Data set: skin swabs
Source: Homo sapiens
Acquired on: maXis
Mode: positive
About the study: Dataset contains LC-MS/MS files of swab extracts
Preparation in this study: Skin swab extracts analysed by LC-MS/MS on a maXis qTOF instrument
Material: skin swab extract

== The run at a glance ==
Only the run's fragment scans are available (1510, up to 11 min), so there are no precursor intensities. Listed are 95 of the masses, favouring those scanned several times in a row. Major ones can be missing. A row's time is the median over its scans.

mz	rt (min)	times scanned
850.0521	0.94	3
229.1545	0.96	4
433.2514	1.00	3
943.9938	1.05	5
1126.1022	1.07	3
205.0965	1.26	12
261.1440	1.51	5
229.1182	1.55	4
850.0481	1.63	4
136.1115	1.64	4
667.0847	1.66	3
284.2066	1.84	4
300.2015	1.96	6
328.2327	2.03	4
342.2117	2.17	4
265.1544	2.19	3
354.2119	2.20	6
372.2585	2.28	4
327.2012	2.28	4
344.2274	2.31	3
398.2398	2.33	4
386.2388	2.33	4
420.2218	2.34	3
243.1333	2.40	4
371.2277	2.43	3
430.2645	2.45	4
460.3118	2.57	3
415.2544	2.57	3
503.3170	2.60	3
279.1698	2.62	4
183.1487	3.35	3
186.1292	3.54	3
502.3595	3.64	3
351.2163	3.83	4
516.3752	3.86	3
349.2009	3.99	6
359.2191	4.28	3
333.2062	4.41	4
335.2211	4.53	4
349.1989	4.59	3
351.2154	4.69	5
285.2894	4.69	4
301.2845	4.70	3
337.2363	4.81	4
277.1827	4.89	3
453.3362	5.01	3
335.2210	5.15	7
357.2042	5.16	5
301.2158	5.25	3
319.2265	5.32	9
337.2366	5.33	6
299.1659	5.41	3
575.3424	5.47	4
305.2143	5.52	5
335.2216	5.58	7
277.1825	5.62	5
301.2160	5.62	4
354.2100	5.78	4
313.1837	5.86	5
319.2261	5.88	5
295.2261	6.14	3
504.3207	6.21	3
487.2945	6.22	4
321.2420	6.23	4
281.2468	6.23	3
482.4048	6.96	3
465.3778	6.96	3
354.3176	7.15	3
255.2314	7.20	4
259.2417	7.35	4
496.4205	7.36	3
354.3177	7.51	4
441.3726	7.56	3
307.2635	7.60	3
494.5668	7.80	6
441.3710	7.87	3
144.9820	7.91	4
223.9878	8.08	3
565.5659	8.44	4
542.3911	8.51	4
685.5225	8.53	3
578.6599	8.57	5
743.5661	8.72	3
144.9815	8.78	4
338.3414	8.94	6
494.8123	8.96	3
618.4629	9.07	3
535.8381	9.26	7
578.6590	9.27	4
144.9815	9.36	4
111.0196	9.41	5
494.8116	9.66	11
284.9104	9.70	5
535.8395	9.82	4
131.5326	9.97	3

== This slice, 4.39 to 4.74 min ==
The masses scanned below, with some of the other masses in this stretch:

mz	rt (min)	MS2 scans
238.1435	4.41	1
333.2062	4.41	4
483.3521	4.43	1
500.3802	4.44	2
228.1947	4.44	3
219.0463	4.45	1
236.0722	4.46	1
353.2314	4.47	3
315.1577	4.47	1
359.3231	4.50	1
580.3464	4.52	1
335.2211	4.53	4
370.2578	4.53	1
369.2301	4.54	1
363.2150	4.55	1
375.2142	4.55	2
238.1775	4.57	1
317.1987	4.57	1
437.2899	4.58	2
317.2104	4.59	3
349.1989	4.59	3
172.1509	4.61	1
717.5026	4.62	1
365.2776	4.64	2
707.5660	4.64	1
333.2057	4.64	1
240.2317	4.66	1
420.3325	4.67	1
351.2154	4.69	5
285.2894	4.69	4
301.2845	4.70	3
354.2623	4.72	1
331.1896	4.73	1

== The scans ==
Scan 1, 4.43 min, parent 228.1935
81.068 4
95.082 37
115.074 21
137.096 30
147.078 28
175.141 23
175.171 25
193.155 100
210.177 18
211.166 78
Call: Neutral losses: NH3 to 211.166, H2O + NH3 to 193.155.

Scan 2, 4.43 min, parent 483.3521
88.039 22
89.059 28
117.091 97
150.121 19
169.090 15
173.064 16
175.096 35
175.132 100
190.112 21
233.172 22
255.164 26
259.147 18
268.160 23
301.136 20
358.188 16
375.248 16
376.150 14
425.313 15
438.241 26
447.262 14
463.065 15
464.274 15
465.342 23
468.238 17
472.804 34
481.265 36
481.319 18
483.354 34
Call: Likely PPG (8), CC(O)COC(C)COC(C)COC(C)COC(C)COC(C)COC(C)COC(C)CO (C24H50O9, [M+H]+).

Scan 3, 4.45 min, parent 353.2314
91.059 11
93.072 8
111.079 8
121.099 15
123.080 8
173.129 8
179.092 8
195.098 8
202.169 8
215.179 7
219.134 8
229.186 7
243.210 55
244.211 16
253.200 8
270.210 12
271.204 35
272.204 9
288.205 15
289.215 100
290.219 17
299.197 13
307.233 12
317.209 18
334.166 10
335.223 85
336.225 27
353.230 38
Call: Ion C20H33O5+, likely [M+H]+ of C20H32O5; structure open.
Chance of each structure for C20H32O5 [M+H]+: CC1(C(=O)O)CCCC2(C)C3CCC4(O)CC3(CCC12)CC4(O)CO (10%) | none of these (90%)
Peak formulas, by exact mass: 353.230 precursor | 335.223 C20H31O4+ (H2O lost) | 317.209 C20H29O3+ (2 H2O lost) | 299.197 C20H27O2+ (3 H2O lost) | 289.215 C19H29O2+ (CH2O2 + H2O lost) | 271.204 C19H27O+ | 243.210 C18H27+ | 215.179 C16H23+ | 179.092 C7H15O5+ | 123.080 C8H11O+ | 121.099 C9H13+ | 111.079 C7H11O+

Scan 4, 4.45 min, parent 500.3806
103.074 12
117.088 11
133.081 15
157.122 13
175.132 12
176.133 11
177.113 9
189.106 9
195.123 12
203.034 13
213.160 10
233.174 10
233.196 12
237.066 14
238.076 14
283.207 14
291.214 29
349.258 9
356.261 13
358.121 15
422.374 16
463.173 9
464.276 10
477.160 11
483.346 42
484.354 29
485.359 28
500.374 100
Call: Appears at about the same time as scan 2, and together they fit one molecule, C24H50O9, as [M+H]+ there and [M+NH4]+ here. That would make the ion C24H54NO9+.

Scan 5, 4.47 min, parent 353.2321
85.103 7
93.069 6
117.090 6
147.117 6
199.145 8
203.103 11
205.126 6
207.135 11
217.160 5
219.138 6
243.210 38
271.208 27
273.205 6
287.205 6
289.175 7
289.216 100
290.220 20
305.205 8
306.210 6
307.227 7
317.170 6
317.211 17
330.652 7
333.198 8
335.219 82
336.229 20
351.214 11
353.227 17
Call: Composition C20H33O5+; not identified further.
Peak formulas, by exact mass: 335.219 C20H31O4+ (H2O lost) | 317.211 C20H29O3+ (2 H2O lost) | 307.227 C19H31O3+ (CH2O2 lost) | 289.216 C19H29O2+ (CH2O2 + H2O lost) | 273.205 C15H29O4+ (C5H4O lost) | 271.208 C19H27O+ | 243.210 C18H27+ | 219.138 C14H19O2+ | 217.160 C15H21O+ | 207.135 C13H19O2+ | 147.117 C11H15+ | 117.090 C6H13O2+ | 93.069 C7H9+ | 85.103 C6H13+

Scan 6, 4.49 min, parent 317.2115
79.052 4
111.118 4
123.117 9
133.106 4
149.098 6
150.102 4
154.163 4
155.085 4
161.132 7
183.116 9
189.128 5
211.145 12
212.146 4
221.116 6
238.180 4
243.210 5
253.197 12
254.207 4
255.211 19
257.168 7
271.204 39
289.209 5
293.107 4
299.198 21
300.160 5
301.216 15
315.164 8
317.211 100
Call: Composition C20H29O3+; not identified further.
Peak formulas, by exact mass: 317.211 precursor | 299.198 C20H27O2+ (H2O lost) | 271.204 C19H27O+ (CH2O2 lost) | 255.211 C19H27+ (CH2O3 lost) | 253.197 C19H25+ (CH2O2 + H2O lost) | 243.210 C18H27+ (C2H2O3 lost) | 221.116 C13H17O3+ (C7H12 lost) | 189.128 C13H17O+ | 183.116 C14H15+ | 161.132 C12H17+ | 155.085 C12H11+ | 123.117 C9H15+ | 111.118 C8H15+

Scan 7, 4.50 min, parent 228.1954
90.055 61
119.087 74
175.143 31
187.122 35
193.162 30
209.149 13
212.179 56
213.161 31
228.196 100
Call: Best ion formula, uncertain: C13H26NO2+.
Peak formulas, by exact mass: 228.196 precursor | 119.087 C9H11+ | 90.055 C3H8NO2+

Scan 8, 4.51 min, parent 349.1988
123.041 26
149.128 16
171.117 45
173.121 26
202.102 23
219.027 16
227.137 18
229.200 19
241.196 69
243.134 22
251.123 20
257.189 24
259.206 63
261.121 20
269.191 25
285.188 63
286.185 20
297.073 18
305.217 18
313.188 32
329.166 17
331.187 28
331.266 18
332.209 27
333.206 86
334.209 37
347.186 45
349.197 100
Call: Ion C20H29O5+, likely [M+H]+ of C20H28O5; structure open.

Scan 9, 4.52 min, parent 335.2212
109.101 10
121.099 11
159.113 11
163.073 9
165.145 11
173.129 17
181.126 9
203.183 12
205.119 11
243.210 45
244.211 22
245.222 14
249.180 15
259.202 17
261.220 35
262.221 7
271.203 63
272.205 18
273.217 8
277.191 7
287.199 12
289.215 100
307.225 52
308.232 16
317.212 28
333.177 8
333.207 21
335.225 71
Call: Ion C20H31O4+, likely [M+H]+ of C20H30O4; structure open.
Peak formulas, by exact mass: 317.212 C20H29O3+ (H2O lost) | 307.225 C19H31O3+ (CO lost) | 289.215 C19H29O2+ (CH2O2 lost) | 287.199 C19H27O2+ (CH4O2 lost) | 271.203 C19H27O+ (CH2O2 + H2O lost) | 261.220 C18H29O+ (C2H2O3 lost) | 243.210 C18H27+ (C2H4O4 lost) | 109.101 C8H13+

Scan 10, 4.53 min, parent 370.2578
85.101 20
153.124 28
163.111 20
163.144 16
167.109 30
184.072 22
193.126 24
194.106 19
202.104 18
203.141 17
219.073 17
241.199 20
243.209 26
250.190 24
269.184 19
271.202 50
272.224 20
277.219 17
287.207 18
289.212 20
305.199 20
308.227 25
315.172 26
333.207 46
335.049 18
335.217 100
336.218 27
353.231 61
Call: Appears at about the same time as scan 3, and together they fit one molecule, C20H32O5, as [M+H]+ there and [M+NH4]+ here. So this ion is probably C20H36NO5+.
Peak formulas, by exact mass: 353.231 C20H33O5+ (NH3 lost) | 335.217 C20H31O4+ (H2O + NH3 lost) | 277.219 C18H29O2+ (C2H7NO3 lost) | 272.224 C15H30NO3+ (C5H6O2 lost) | 271.202 C19H27O+ | 243.209 C18H27+ | 203.141 C14H19O+ | 163.111 C11H15O+ | 85.101 C6H13+

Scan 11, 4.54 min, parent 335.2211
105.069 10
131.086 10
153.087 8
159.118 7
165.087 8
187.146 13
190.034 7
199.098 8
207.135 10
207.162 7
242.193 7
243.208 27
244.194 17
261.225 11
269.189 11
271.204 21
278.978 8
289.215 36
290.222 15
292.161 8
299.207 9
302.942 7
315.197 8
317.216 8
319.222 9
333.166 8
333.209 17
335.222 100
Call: Composition C20H31O4+; not identified further.
Peak formulas, by exact mass: 335.222 precursor | 289.215 C19H29O2+ (CH2O2 lost) | 271.204 C19H27O+ (CH2O2 + H2O lost) | 269.189 C19H25O+ | 243.208 C18H27+ (C2H4O4 lost) | 199.098 C10H15O4+ | 187.146 C14H19+ | 159.118 C12H15+ | 131.086 C10H11+ | 105.069 C8H9+

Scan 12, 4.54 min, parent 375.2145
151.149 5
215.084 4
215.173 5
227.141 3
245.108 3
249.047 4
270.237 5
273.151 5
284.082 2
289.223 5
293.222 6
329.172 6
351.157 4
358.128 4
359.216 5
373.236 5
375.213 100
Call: Composition C20H32NaO5+; not identified further. This ion alone may not settle the call.

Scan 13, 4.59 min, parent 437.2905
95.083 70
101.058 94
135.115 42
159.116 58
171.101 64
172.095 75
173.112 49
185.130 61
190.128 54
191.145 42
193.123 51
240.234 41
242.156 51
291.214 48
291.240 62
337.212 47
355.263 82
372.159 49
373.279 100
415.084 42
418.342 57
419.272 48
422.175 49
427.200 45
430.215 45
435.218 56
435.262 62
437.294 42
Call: Best ion formula, uncertain: C25H41O6+. This scan alone may not settle the call. Some main peaks are unassigned, so the spectrum may be mixed.

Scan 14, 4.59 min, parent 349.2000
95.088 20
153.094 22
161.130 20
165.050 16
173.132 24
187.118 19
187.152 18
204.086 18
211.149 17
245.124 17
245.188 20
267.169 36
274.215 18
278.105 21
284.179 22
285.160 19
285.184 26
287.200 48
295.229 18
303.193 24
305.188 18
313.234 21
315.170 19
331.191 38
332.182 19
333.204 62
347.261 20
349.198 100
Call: Composition C20H29O5+; not identified further.

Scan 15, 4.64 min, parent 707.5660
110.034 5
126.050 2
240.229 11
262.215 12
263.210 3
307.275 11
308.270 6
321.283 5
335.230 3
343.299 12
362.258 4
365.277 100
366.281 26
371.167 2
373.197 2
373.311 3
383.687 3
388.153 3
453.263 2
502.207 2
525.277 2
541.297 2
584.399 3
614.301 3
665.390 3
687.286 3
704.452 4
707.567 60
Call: Composition C38H76N4NaO6+; not identified further. Class: Carboxylic acids and derivatives.
Peak formulas, by exact mass: 707.567 precursor | 321.283 C15H37N4O3+

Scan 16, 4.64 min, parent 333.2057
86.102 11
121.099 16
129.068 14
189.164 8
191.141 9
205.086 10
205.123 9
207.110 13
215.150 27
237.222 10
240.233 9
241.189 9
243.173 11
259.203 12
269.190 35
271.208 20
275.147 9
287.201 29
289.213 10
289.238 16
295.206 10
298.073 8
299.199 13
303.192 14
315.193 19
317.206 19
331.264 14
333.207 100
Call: Composition C20H29O4+; not identified further.

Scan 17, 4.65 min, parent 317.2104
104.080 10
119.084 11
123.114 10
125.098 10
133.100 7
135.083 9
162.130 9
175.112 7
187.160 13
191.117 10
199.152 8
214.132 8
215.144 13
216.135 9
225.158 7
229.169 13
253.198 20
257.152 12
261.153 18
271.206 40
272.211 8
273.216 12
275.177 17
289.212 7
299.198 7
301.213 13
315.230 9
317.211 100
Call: Composition C20H29O3+; not identified further.

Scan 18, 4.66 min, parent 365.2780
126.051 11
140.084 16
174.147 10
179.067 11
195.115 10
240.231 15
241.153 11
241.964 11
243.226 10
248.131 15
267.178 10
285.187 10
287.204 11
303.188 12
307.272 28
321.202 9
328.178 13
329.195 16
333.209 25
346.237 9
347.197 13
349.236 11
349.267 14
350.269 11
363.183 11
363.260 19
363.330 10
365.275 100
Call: Best ion formula, uncertain: C19H38N2NaO3+. This scan alone may not settle the call.

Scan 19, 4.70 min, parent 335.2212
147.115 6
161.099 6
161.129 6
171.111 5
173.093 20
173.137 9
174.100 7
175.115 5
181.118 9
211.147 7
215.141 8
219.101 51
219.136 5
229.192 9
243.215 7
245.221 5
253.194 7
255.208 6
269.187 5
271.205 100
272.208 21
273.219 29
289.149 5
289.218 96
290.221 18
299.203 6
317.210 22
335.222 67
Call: Composition C20H31O4+; not identified further.
Peak formulas, by exact mass: 335.222 precursor | 317.210 C20H29O3+ (H2O lost) | 299.203 C20H27O2+ (2 H2O lost) | 289.218 C19H29O2+ (CH2O2 lost) | 273.219 C19H29O+ (CH2O3 lost) | 271.205 C19H27O+ (CH2O2 + H2O lost) | 269.187 C19H25O+ | 255.208 C19H27+ (CH4O4 lost) | 253.194 C19H25+ | 229.192 C17H25+ | 219.136 C14H19O2+ | 219.101 C13H15O3+ | 215.141 C15H19O+

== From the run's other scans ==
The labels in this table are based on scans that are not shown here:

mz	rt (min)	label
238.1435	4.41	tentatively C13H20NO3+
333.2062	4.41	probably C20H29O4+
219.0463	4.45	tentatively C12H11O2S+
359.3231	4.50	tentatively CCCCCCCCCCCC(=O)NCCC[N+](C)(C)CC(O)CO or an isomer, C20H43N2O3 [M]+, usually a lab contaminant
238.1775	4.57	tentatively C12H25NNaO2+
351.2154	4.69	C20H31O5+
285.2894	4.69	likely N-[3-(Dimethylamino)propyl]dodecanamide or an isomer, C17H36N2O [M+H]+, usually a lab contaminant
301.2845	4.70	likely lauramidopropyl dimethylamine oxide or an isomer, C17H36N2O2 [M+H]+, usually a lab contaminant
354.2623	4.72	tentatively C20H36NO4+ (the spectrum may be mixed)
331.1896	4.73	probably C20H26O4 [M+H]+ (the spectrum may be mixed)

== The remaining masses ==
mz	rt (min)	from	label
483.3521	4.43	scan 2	likely PPG (8), C24H50O9 [M+H]+, usually a lab contaminant
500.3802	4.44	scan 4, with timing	probably [M+NH4]+ of the molecule that gives 483.3521 (likely PPG (8)), usually a lab contaminant
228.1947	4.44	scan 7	tentatively C13H26NO2+
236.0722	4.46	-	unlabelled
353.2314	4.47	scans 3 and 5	probably C20H32O5 [M+H]+
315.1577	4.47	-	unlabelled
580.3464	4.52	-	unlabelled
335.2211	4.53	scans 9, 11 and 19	probably C20H30O4 [M+H]+
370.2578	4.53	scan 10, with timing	probably [M+NH4]+ of the molecule that gives 353.2314 (C20H32O5)
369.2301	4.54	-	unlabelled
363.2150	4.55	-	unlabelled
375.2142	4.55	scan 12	probably C20H32NaO5+
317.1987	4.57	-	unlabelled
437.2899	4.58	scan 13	tentatively C25H41O6+ (the spectrum may be mixed)
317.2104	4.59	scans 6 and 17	C20H29O3+
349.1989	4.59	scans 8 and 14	probably C20H28O5 [M+H]+
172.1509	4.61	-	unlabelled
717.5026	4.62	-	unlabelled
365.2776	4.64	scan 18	tentatively C19H38N2NaO3+
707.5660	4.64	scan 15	C38H76N4NaO6+
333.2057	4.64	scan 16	probably C20H29O4+
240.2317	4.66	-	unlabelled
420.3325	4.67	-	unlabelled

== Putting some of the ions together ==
- At 4.43 min, 2 masses probably come from one molecule, likely PPG (8) (C24H50O9), usually a lab contaminant: 483.3521 [M+H]+ and 500.3802 [M+NH4]+.
- At 4.47 min, 2 masses probably come from one molecule, C20H32O5: 353.2314 [M+H]+ and 370.2578 [M+NH4]+.